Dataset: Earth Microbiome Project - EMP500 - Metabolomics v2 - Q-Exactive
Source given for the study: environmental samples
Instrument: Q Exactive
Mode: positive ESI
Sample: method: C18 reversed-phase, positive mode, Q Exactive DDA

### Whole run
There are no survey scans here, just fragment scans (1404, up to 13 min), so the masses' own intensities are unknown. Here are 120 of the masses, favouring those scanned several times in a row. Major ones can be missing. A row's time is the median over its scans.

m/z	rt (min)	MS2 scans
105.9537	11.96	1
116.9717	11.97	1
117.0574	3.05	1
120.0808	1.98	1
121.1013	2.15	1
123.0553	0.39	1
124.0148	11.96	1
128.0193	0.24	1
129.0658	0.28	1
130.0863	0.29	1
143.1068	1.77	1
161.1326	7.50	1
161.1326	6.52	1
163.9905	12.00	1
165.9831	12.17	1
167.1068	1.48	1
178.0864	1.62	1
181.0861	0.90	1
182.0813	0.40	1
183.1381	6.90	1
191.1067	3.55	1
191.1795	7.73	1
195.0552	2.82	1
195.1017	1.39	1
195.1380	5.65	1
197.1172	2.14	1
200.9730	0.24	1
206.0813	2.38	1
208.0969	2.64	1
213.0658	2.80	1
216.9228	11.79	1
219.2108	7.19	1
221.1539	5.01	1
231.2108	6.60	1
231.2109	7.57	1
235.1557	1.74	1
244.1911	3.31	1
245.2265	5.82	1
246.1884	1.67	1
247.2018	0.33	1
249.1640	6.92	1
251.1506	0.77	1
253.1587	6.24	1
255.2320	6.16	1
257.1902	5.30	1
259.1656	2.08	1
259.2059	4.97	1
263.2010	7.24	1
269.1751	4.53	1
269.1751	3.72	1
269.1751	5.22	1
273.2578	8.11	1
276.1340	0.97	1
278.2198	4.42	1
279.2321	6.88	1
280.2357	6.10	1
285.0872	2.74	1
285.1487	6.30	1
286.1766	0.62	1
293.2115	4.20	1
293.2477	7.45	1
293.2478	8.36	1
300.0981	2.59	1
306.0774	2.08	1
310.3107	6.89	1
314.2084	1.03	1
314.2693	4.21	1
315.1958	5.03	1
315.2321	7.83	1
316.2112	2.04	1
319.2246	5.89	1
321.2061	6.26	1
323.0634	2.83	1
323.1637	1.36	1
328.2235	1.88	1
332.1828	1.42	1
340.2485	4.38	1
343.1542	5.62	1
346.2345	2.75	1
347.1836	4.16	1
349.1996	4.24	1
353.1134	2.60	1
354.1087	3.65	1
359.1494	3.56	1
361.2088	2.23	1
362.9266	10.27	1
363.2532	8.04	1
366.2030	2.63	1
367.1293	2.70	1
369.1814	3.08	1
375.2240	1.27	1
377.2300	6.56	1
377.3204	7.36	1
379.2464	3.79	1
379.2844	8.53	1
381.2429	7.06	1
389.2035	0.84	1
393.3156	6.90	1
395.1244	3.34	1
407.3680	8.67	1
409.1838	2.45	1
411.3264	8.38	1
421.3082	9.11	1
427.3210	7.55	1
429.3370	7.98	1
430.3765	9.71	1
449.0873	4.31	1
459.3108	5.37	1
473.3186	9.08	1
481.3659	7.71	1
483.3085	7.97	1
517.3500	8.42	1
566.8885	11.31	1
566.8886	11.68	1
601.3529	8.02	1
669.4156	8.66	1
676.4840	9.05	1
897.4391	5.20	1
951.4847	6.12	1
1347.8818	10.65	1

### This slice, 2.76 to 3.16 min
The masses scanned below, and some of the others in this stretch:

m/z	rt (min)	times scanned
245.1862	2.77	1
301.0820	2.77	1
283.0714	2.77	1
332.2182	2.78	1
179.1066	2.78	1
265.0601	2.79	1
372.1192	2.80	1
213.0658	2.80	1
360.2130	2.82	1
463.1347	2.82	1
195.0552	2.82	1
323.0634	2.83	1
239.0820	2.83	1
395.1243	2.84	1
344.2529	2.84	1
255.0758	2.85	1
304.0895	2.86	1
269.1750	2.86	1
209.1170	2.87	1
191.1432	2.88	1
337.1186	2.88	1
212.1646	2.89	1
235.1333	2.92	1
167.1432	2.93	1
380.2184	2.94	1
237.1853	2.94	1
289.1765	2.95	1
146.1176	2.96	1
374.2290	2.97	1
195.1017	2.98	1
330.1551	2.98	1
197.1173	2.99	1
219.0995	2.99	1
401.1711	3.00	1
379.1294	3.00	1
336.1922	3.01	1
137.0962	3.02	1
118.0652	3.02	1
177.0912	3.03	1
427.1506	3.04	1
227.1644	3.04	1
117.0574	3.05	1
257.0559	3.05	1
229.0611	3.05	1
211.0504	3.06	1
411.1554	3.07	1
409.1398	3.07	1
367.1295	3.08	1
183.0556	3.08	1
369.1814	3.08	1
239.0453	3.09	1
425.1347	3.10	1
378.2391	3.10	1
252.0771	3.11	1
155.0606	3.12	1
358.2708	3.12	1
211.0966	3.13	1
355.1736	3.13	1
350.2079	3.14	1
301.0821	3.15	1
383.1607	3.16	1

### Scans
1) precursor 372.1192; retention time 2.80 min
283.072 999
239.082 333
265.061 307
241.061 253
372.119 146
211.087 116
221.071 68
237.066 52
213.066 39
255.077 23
Likely formula C18H17N3O6 ([M+H]+, ion C18H18N3O6+).
Peak formulas, by exact mass: 372.119 = C18H18N3O6+ precursor; 283.072 = C15H11N2O4+ (C3H7NO2 lost); 265.061 = C15H9N2O3+; 241.061 = C13H9N2O3+; 239.082 = C14H11N2O2+; 237.066 = C14H9N2O2+; 221.071 = C14H9N2O+; 211.087 = C13H11N2O+
Ranked candidates for C18H17N3O6 [M+H]+: CC(NC(=O)CC(O)c1nc(C(=O)O)cc2c1[nH]c1ccccc12)C(=O)O (in silico) 18%; other 82%

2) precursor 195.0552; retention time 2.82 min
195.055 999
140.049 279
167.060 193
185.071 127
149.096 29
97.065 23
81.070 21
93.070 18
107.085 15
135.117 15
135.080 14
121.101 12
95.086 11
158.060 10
Ion formula probably C12H7N2O+. Another ion of the same compound would help confirm this.
Peak formulas, by exact mass: 195.055 = C12H7N2O+ precursor; 167.060 = C11H7N2+ (CO lost); 140.049 = C10H6N+ (C2HNO lost)

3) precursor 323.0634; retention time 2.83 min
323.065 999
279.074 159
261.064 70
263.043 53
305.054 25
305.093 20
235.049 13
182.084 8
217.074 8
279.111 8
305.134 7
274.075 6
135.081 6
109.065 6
Neutral losses: CO2 to 279.074, C2H4O2 to 263.043. Ranked ion formulas (unconfirmed): C10H16N2O8P+ 0.23. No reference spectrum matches.

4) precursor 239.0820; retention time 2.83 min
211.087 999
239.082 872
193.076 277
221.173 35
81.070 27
Ion formula C14H11N2O2+; adduct and structure open.
Peak formulas, by exact mass: 239.082 = C14H11N2O2+ precursor; 211.087 = C13H11N2O+ (CO lost); 193.076 = C13H9N2+ (CH2O2 lost)

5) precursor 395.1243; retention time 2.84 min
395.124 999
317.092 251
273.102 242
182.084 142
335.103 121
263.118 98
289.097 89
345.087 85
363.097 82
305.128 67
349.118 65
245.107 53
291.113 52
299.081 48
Likely formula C21H18N2O6 ([M+H]+, ion C21H19N2O6+).
Peak formulas, by exact mass: 395.124 = C21H19N2O6+ precursor; 363.097 = C20H15N2O5+ (CH4O lost); 349.118 = C20H17N2O4+ (CH2O2 lost); 345.087 = C20H13N2O4+; 335.103 = C19H15N2O4+ (C2H4O2 lost); 317.092 = C19H13N2O3+ (C2H6O3 lost); 305.128 = C19H17N2O2+ (C2H2O4 lost); 299.081 = C19H11N2O2+; 291.113 = C18H15N2O2+; 289.097 = C18H13N2O2+; 273.102 = C18H13N2O+; 263.118 = C17H15N2O+; 245.107 = C17H13N2+; 182.084 = C12H10N2+•

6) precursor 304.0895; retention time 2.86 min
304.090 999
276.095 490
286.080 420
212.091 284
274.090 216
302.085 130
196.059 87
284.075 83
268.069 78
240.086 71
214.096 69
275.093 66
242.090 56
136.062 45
Neutral losses: H2O to 286.080, CO to 276.095, 2 H2O to 268.069. Low-mass fragments fit 136.062 C5H6N5+. Formula: undetermined. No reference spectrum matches.

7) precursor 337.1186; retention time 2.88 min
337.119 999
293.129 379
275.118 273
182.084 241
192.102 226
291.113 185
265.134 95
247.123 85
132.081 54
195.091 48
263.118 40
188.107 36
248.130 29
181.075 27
Likely formula C19H16N2O4 ([M+H]+, ion C19H17N2O4+).
Peak formulas, by exact mass: 337.119 = C19H17N2O4+ precursor; 293.129 = C18H17N2O2+ (CO2 lost); 291.113 = C18H15N2O2+ (CH2O2 lost); 275.118 = C18H15N2O+ (CH2O3 lost); 265.134 = C17H17N2O+ (C2O3 lost); 263.118 = C17H15N2O+ (C2H2O3 lost); 247.123 = C17H15N2+ (C2H2O4 lost); 195.091 = C13H11N2+; 182.084 = C12H10N2+•; 181.075 = C12H9N2+; 132.081 = C9H10N+
Ranked candidates for C19H16N2O4 [M+H]+: CCC1(O)C(=O)OCc2c1cc1n(c2=O)Cc2c-1[nH]c1ccccc21 18%; CC1=C(C=C2c3nc4ccccc4cc3CN2C=O)C(O)C(=O)OC1 11%; O=C(O)C1=COC(O)C2Cn3ccc4c5ccccc5nc-4c3CC12 11%; COC1C(=O)OCC2=C1C=C1c3nc4ccccc4cc3CN1C2O 11%; C=CC=c1cc2c(nc1=CC)-c1cc3c(c(=O)n1C2)COC(=O)C3O 6%; other 43%

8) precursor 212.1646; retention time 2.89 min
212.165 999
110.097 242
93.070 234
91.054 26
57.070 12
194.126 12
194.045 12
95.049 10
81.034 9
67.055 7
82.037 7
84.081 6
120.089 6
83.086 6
Ion formula C12H22NO2+; adduct and structure open.
Peak formulas, by exact mass: 212.165 = C12H22NO2+ precursor; 110.097 = C7H12N+; 95.049 = C6H7O+; 93.070 = C7H9+; 91.054 = C7H7+; 57.070 = C4H9+

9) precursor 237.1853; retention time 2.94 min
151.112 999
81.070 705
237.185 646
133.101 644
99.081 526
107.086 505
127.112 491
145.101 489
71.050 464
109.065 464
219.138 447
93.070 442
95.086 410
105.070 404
Ion formula C15H25O2+; adduct and structure open.
Peak formulas, by exact mass: 237.185 = C15H25O2+ precursor; 151.112 = C10H15O+ (C5H10O lost); 127.112 = C8H15O+; 109.065 = C7H9O+; 107.086 = C8H11+; 105.070 = C8H9+; 99.081 = C6H11O+; 95.086 = C7H11+; 93.070 = C7H9+; 81.070 = C6H9+; 71.050 = C4H7O+

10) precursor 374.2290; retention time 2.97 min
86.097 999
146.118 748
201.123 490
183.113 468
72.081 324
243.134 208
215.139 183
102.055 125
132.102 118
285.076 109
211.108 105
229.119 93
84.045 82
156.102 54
Likely formula C17H31N3O6 ([M+H]+, ion C17H32N3O6+). Likely class: Polypeptides.
Peak formulas, by exact mass: 243.134 = C11H19N2O4+; 229.119 = C10H17N2O4+; 215.139 = C10H19N2O3+; 211.108 = C10H15N2O3+; 201.123 = C9H17N2O3+; 183.113 = C9H15N2O2+; 156.102 = C8H14NO2+; 146.118 = C7H16NO2+; 132.102 = C6H14NO2+; 102.055 = C4H8NO2+; 86.097 = C5H12N+; 84.045 = C4H6NO+; 72.081 = C4H10N+

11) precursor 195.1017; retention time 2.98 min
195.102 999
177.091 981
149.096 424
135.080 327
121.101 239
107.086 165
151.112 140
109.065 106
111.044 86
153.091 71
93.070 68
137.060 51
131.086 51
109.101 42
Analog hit: Terrecyclic Acid | C=C1C(=O)CC2C3CCC(C(=O)O)C12CC3(C)C | [M+H]+ | delta -54.0470 | -C4H6. (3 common, 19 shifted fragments) So [M+H]+ of C11H14O3. Treat the relationship as a lead only.
Peak formulas, by exact mass: 195.102 = C11H15O3+ precursor; 177.091 = C11H13O2+ (H2O lost); 153.091 = C9H13O2+ (C2H2O lost); 149.096 = C10H13O+ (CH2O2 lost); 135.080 = C9H11O+ (C2H4O2 lost); 131.086 = C10H11+ (CH2O2 + H2O lost); 111.044 = C6H7O2+ (C5H8O lost); 109.065 = C7H9O+ (C4H6O2 lost); 107.086 = C8H11+ (C3H4O3 lost); 93.070 = C7H9+

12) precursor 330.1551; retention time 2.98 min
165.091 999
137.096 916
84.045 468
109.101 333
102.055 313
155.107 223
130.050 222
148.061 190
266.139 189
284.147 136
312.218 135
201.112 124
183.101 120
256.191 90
Likely formula C15H23NO7 ([M+H]+, ion C15H24NO7+).
Peak formulas, by exact mass: 266.139 = C14H20NO4+ (CH2O2 + H2O lost); 201.112 = C10H17O4+; 183.101 = C10H15O3+; 165.091 = C10H13O2+; 155.107 = C9H15O2+; 148.061 = C5H10NO4+; 137.096 = C9H13O+; 130.050 = C5H8NO3+; 109.101 = C8H13+; 102.055 = C4H8NO2+; 84.045 = C4H6NO+

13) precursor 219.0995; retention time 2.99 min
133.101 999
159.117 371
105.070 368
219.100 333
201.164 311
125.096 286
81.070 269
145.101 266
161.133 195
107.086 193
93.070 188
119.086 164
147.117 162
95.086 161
Likely formula C11H16O3 ([M+Na]+, ion C11H16NaO3+). This scan alone may not settle the call.
Peak formulas, by exact mass: 219.100 = C11H16NaO3+ precursor; 145.101 = C11H13+; 125.096 = C8H13O+ (C3H3NaO2 lost); 119.086 = C9H11+; 107.086 = C8H11+; 105.070 = C8H9+; 95.086 = C7H11+; 93.070 = C7H9+; 81.070 = C6H9+

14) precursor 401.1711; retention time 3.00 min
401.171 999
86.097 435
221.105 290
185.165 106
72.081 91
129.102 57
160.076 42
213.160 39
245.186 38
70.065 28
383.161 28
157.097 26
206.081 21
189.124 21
Ion formula probably C21H25N2O6+.
Peak formulas, by exact mass: 401.171 = C21H25N2O6+ precursor; 383.161 = C21H23N2O5+ (H2O lost); 221.105 = C12H15NO3+•; 206.081 = C11H12NO3+; 189.124 = C8H17N2O3+; 160.076 = C10H10NO+; 157.097 = C7H13N2O2+; 129.102 = C6H13N2O+; 86.097 = C5H12N+; 72.081 = C4H10N+; 70.065 = C4H8N+

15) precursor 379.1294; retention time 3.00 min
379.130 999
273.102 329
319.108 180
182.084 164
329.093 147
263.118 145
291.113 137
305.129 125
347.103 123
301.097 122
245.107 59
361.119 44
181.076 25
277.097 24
Ion formula C21H19N2O5+; adduct and structure open.
Peak formulas, by exact mass: 379.130 = C21H19N2O5+ precursor; 361.119 = C21H17N2O4+ (H2O lost); 347.103 = C20H15N2O4+ (CH4O lost); 329.093 = C20H13N2O3+; 319.108 = C19H15N2O3+ (C2H4O2 lost); 305.129 = C19H17N2O2+ (C2H2O3 lost); 301.097 = C19H13N2O2+ (C2H6O3 lost); 291.113 = C18H15N2O2+ (C3H4O3 lost); 277.097 = C17H13N2O2+; 273.102 = C18H13N2O+; 263.118 = C17H15N2O+; 245.107 = C17H13N2+; 182.084 = C12H10N2+•; 181.076 = C12H9N2+

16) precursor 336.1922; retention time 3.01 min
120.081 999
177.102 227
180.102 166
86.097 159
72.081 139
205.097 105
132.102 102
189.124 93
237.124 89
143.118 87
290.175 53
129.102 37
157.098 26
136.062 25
Likely formula C17H25N3O4 ([M+H]+, ion C17H26N3O4+).
Peak formulas, by exact mass: 237.124 = C12H17N2O3+ (C5H9NO lost); 205.097 = C11H13N2O2+; 189.124 = C8H17N2O3+; 180.102 = C10H14NO2+; 177.102 = C10H13N2O+; 143.118 = C7H15N2O+; 132.102 = C6H14NO2+; 120.081 = C8H10N+; 86.097 = C5H12N+; 72.081 = C4H10N+
Ranked candidates for C17H25N3O4 [M+H]+: Gly-Phe-Leu, CC(C)CC(NC(=O)C(Cc1ccccc1)NC(=O)CN)C(=O)O 20%; Gly-Phe-Ile, CCC(C)C(NC(=O)C(Cc1ccccc1)NC(=O)CN)C(=O)O 6%; Phe-Gly-Leu, CC(C)CC(NC(=O)CNC(=O)C(N)Cc1ccccc1)C(=O)O 3%; other 71%

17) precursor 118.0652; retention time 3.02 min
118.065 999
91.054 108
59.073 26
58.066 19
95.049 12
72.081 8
Ion formula C8H8N+; adduct and structure open.
Peak formulas, by exact mass: 118.065 = C8H8N+ precursor; 91.054 = C7H7+ (HCN lost)

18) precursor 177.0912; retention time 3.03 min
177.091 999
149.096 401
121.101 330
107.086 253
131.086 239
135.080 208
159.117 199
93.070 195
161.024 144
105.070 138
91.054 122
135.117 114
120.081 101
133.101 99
Elutes with scan 11, and the two masses fit one molecule, C11H14O3, as [M+H]+ there and [M+H-H2O]+ here. Without that clue: Neutral losses: CO to 149.096, C2H2O to 135.080, CH2O2 to 131.086. Ranked ion formulas (unconfirmed): C11H13O2+ 0.91. Under C11H13O2+: assigned product ions: 149.096 C10H13O+, 135.080 C9H11O+, 131.086 C10H11+, 107.086 C8H11+, 105.070 C8H9+, 93.070 C7H9+, 91.054 C7H7+. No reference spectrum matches.

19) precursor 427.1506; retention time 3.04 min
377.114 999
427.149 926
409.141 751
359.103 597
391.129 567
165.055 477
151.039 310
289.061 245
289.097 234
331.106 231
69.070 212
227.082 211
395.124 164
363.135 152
Likely formula C22H22N2O7 ([M+H]+, ion C22H23N2O7+).
Peak formulas, by exact mass: 427.149 = C22H23N2O7+ precursor; 409.141 = C22H21N2O6+ (H2O lost); 395.124 = C21H19N2O6+ (CH4O lost); 391.129 = C22H19N2O5+ (2 H2O lost); 377.114 = C21H17N2O5+; 359.103 = C21H15N2O4+; 289.097 = C18H13N2O2+; 227.082 = C13H11N2O2+; 165.055 = C9H9O3+; 151.039 = C8H7O3+; 69.070 = C5H9+

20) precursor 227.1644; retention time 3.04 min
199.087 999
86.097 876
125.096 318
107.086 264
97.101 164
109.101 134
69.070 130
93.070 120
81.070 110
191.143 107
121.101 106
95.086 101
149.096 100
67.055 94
Neutral losses: 2 H2O to 191.143. Low-mass fragments fit 125.096 C8H13O+, 109.101 C8H13+, 107.086 C8H11+, 97.101 C7H13+, 95.086 C7H11+, 93.070 C7H9+, 81.070 C6H9+, 69.070 C5H9+, 67.055 C5H7+. Formula: undetermined. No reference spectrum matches.

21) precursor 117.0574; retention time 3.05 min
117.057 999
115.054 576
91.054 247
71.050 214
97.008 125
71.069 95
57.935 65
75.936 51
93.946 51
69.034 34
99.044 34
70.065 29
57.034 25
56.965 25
Formula: undetermined. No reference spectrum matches.

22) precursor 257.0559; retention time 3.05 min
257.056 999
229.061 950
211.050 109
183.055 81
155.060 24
Likely formula C13H8N2O4 ([M+H]+, ion C13H9N2O4+).
Peak formulas, by exact mass: 257.056 = C13H9N2O4+ precursor; 229.061 = C12H9N2O3+ (CO lost); 211.050 = C12H7N2O2+ (CH2O2 lost); 183.055 = C11H7N2O+ (C2H2O3 lost)
Ranked candidates for C13H8N2O4 [M+H]+: Phenacein, O=C(O)c1cc(=O)cc2[nH]c3c(O)cccc3nc1-2 13%; O=C(O)c1cc(=O)c2c(ccc3c(=O)cc[nH]c32)[nH]1 (in silico) 3%; other 84%

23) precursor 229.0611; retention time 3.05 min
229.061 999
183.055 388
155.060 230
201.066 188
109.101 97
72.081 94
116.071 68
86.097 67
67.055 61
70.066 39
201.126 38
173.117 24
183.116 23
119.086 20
Likely formula C12H8N2O3 ([M+H]+, ion C12H9N2O3+).
Peak formulas, by exact mass: 229.061 = C12H9N2O3+ precursor; 201.066 = C11H9N2O2+ (CO lost); 183.055 = C11H7N2O+ (CH2O2 lost); 155.060 = C10H7N2+ (C2H2O3 lost)
Ranked candidates for C12H8N2O3 [M+H]+: 1-hydroxy-9H-pyrido[3,4-b]indole-3-carboxylic acid, O=C(O)c1cc2c([nH]c3ccccc32)c(O)n1 35%; other 65%

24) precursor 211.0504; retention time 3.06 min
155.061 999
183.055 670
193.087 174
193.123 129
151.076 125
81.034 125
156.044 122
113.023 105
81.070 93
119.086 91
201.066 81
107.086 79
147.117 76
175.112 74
Likely formula C12H6N2O2 ([M+H]+, ion C12H7N2O2+).
Peak formulas, by exact mass: 183.055 = C11H7N2O+ (CO lost); 156.044 = C10H6NO+ (C2HNO lost); 155.061 = C10H7N2+ (C2O2 lost)
Ranked candidates: Phanquinone, O=C1C(=O)c2ncccc2-c2cccnc21 as [M+H]+ 19%; 1-hydroxy-9H-pyrido[3,4-b]indole-3-carboxylic acid, O=C(O)c1cc2c([nH]c3ccccc32)c(O)n1 as [M+H-H2O]+ 10%; other 71%

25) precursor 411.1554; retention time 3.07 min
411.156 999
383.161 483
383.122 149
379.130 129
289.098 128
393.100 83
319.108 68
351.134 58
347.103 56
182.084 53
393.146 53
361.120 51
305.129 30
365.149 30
Likely formula C22H22N2O6 ([M+H]+, ion C22H23N2O6+).
Peak formulas, by exact mass: 411.156 = C22H23N2O6+ precursor; 393.146 = C22H21N2O5+ (H2O lost); 383.161 = C21H23N2O5+ (CO lost); 379.130 = C21H19N2O5+ (CH4O lost); 365.149 = C21H21N2O4+ (CH2O2 lost); 361.120 = C21H17N2O4+; 351.134 = C20H19N2O4+ (C2H4O2 lost); 347.103 = C20H15N2O4+; 319.108 = C19H15N2O3+ (C3H8O3 lost); 305.129 = C19H17N2O2+; 289.098 = C18H13N2O2+; 182.084 = C12H10N2+•
Ranked candidates for C22H22N2O6 [M+H]+: COC(=O)C1=COC(C)C(CO)C1Cc1nc(C(=O)O)cc2c1[nH]c1ccccc12 (in silico) 11%; COCCC1(O)C(=O)OCC2=C1C(OC)C1c3nc4ccccc4cc3CN1C2=O 3%; other 86%

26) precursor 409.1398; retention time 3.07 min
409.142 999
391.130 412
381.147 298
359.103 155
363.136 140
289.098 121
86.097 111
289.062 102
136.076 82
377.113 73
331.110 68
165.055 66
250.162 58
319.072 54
Comes out with scan 19, and the two masses fit one molecule, C22H22N2O7, as [M+H]+ there and [M+H-H2O]+ here. So this ion is probably C22H21N2O6+.
Peak formulas, by exact mass: 409.142 = C22H21N2O6+ precursor; 391.130 = C22H19N2O5+ (H2O lost); 377.113 = C21H17N2O5+ (CH4O lost); 359.103 = C21H15N2O4+; 319.072 = C18H11N2O4+ (C4H10O2 lost); 165.055 = C9H9O3+; 136.076 = C8H10NO+; 86.097 = C5H12N+
Ranked candidates for C22H20N2O6 [M+H]+: COC(=O)C1=COC(O)C2C1Cc1nc(C(=O)O)cc3c4ccccc4n(c13)C2C 13%; COC(=O)C1=COC(C)C2C1Cc1nc(C(=O)O)cc3c4ccccc4n(c13)C2O (in silico) 8%; C=CC1C(O)OC=C(C(=O)OC)C1Cc1nc(C(=O)O)cc2c1[nH]c1ccccc12 (in silico) 3%; other 76%

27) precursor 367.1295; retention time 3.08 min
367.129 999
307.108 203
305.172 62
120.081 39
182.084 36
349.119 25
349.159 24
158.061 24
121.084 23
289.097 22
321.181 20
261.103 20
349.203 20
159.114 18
Likely formula C20H18N2O5 ([M+H]+, ion C20H19N2O5+).
Peak formulas, by exact mass: 367.129 = C20H19N2O5+ precursor; 349.119 = C20H17N2O4+ (H2O lost); 307.108 = C18H15N2O3+ (C2H4O2 lost); 289.097 = C18H13N2O2+ (C2H6O3 lost); 261.103 = C17H13N2O+; 182.084 = C12H10N2+•; 158.061 = C10H8NO+; 120.081 = C8H10N+

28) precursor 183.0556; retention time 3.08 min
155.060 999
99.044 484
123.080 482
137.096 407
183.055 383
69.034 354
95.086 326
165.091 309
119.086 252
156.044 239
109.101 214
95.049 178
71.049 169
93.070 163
Ion formula probably C11H7N2O+. May be an in-source fragment.

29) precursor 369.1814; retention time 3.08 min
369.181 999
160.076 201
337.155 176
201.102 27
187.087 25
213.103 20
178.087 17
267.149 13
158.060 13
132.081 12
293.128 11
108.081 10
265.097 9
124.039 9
Neutral formula C21H24N2O4 ([M+H]+); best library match Mitraphylline, SMILES COC(=O)C1=COC(C)C2CN3CCC4(C(O)=Nc5ccccc54)C3CC12. No standard was run, so an isomer is possible. Belongs to Indolizidines.
Peak formulas, by exact mass: 369.181 = C21H25N2O4+ precursor; 337.155 = C20H21N2O3+ (CH4O lost); 293.128 = C18H17N2O2+ (C3H8O2 lost); 267.149 = C17H19N2O+; 265.097 = C16H13N2O2+; 213.103 = C13H13N2O+; 201.102 = C12H13N2O+; 187.087 = C11H11N2O+; 178.087 = C10H12NO2+; 160.076 = C10H10NO+; 158.060 = C10H8NO+; 132.081 = C9H10N+; 124.039 = C6H6NO2+; 108.081 = C7H10N+

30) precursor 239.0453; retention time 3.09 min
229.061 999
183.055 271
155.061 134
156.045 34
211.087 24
Ion formula probably C13H7N2O3+. Much of the strong signal is not assigned to this ion.

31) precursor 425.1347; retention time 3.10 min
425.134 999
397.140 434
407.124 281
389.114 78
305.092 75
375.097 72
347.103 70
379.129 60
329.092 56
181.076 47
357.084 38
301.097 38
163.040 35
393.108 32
Likely formula C22H20N2O7 ([M+H]+, ion C22H21N2O7+).
Peak formulas, by exact mass: 425.134 = C22H21N2O7+ precursor; 407.124 = C22H19N2O6+ (H2O lost); 397.140 = C21H21N2O6+ (CO lost); 393.108 = C21H17N2O6+ (CH4O lost); 389.114 = C22H17N2O5+ (2 H2O lost); 379.129 = C21H19N2O5+ (CH2O2 lost); 375.097 = C21H15N2O5+; 347.103 = C20H15N2O4+ (C2H6O3 lost); 329.092 = C20H13N2O3+; 305.092 = C18H13N2O3+; 301.097 = C19H13N2O2+; 181.076 = C12H9N2+; 163.040 = C9H7O3+

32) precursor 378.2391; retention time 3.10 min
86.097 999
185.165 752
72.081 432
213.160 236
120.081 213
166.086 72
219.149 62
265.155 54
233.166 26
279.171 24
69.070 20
Likely formula C20H31N3O4 ([M+H]+, ion C20H32N3O4+). Likely class: Polypeptides.
Peak formulas, by exact mass: 265.155 = C14H21N2O3+; 219.149 = C13H19N2O+; 213.160 = C11H21N2O2+; 185.165 = C10H21N2O+; 166.086 = C9H12NO2+; 120.081 = C8H10N+; 86.097 = C5H12N+; 72.081 = C4H10N+
Ranked candidates for C20H31N3O4 [M+H]+: Ile-Val-Phe, CCC(C)C(N)C(=O)NC(C(=O)NC(Cc1ccccc1)C(=O)O)C(C)C 44%; Leu-Val-Phe, CC(C)CC(N)C(=O)NC(C(=O)NC(Cc1ccccc1)C(=O)O)C(C)C 4%; Val-Ile-Phe, CCC(C)C(NC(=O)C(N)C(C)C)C(=O)NC(Cc1ccccc1)C(=O)O 3%; other 49%

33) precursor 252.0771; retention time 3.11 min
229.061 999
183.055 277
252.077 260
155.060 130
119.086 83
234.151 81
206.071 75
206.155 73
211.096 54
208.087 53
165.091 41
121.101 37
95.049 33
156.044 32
Ion formula probably C14H10N3O2+. Another ion of the same compound would help confirm this. Much of the strong signal is not assigned to this ion.

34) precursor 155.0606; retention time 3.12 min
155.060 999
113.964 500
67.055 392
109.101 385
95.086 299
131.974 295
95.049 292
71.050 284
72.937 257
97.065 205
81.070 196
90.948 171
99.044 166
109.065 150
Ion formula probably C10H7N2+. May be an in-source fragment. Much of the strong signal is not assigned to this ion.

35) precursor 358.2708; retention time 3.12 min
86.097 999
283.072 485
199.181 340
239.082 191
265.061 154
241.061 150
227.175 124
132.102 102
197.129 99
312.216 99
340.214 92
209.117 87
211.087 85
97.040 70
Likely formula C18H35N3O4 ([M+H]+, ion C18H36N3O4+). This scan alone may not settle the call.
Peak formulas, by exact mass: 227.175 = C12H23N2O2+; 199.181 = C11H23N2O+; 197.129 = C10H17N2O2+; 132.102 = C6H14NO2+; 97.040 = C4H5N2O+; 86.097 = C5H12N+
Ranked candidates for C18H35N3O4 [M+H]+: Leu-leu-leu, CC(C)CC(N)C(=O)NC(CC(C)C)C(=O)NC(CC(C)C)C(=O)O 10%; Ile-Ile-Ile, CCC(C)C(N)C(=O)NC(C(=O)NC(C(=O)O)C(C)CC)C(C)CC 3%; other 87%

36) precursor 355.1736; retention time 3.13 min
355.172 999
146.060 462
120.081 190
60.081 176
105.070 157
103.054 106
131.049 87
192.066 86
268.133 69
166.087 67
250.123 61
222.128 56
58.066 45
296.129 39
Low-mass fragments fit 166.087 C9H12NO2+, 120.081 C8H10N+, 105.070 C8H9+, 103.054 C8H7+, 60.081 C3H10N+. Formula: undetermined. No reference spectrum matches.

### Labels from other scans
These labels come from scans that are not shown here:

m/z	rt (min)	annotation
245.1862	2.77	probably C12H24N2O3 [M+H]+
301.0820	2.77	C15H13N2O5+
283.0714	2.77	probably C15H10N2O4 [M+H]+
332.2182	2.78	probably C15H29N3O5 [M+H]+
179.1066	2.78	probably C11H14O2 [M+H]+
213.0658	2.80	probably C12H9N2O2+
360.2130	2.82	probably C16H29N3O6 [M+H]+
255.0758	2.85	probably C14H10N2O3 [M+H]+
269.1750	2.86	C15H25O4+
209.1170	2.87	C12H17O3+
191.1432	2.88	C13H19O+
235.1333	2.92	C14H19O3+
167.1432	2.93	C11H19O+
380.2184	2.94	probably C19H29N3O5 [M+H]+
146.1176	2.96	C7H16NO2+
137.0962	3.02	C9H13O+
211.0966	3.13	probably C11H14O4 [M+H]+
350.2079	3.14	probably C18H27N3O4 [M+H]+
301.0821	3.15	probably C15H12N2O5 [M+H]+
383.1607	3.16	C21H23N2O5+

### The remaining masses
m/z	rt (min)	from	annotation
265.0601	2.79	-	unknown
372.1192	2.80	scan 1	probably C18H17N3O6 [M+H]+
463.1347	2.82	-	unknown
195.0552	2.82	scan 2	tentatively C12H7N2O+
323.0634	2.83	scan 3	unknown
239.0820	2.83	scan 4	C14H11N2O2+
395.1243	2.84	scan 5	probably C21H18N2O6 [M+H]+
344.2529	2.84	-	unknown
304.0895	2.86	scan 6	unknown
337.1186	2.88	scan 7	probably C19H16N2O4 [M+H]+
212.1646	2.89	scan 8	C12H22NO2+
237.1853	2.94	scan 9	C15H25O2+
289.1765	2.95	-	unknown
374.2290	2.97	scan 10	probably C17H31N3O6 [M+H]+
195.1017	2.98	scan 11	probably C11H14O3 [M+H]+
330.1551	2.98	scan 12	probably C15H23NO7 [M+H]+
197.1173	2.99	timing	probably [M+H]+ of the molecule that gives 219.0995 (C11H16O3)
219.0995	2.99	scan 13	probably C11H16O3 [M+Na]+
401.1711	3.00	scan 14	tentatively C21H25N2O6+
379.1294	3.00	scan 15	C21H19N2O5+
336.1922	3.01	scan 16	probably C17H25N3O4 [M+H]+
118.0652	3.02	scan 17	C8H8N+
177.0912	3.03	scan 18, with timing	probably [M+H-H2O]+ of the molecule that gives 195.1017 (C11H14O3)
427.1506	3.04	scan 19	probably C22H22N2O7 [M+H]+
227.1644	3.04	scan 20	unknown
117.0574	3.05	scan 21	unknown
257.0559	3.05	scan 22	probably C13H8N2O4 [M+H]+
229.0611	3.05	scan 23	probably C12H8N2O3 [M+H]+
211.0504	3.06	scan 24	probably C12H6N2O2 [M+H]+
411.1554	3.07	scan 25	probably C22H22N2O6 [M+H]+
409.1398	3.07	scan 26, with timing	probably [M+H-H2O]+ of the molecule that gives 427.1506 (C22H22N2O7)
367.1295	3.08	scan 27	probably C20H18N2O5 [M+H]+
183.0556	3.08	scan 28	tentatively C11H7N2O+
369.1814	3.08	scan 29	putatively Mitraphylline, C21H24N2O4 [M+H]+
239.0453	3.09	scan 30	tentatively C13H7N2O3+ (the spectrum may be mixed)
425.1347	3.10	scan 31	probably C22H20N2O7 [M+H]+
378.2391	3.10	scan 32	probably C20H31N3O4 [M+H]+
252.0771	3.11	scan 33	tentatively C14H10N3O2+ (the spectrum may be mixed)
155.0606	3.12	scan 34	tentatively C10H7N2+ (the spectrum may be mixed)
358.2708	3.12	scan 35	probably C18H35N3O4 [M+H]+
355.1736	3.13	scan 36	unknown

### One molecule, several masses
- At 2.98 min, 2 masses probably come from one molecule, C11H14O3: 195.1017 [M+H]+ and 177.0912 [M+H-H2O]+.
- At 2.99 min, 2 masses probably come from one molecule, C11H16O3: 219.0995 [M+Na]+ and 197.1173 [M+H]+.
- At 3.04 min, 2 masses probably come from one molecule, C22H22N2O7: 427.1506 [M+H]+ and 409.1398 [M+H-H2O]+.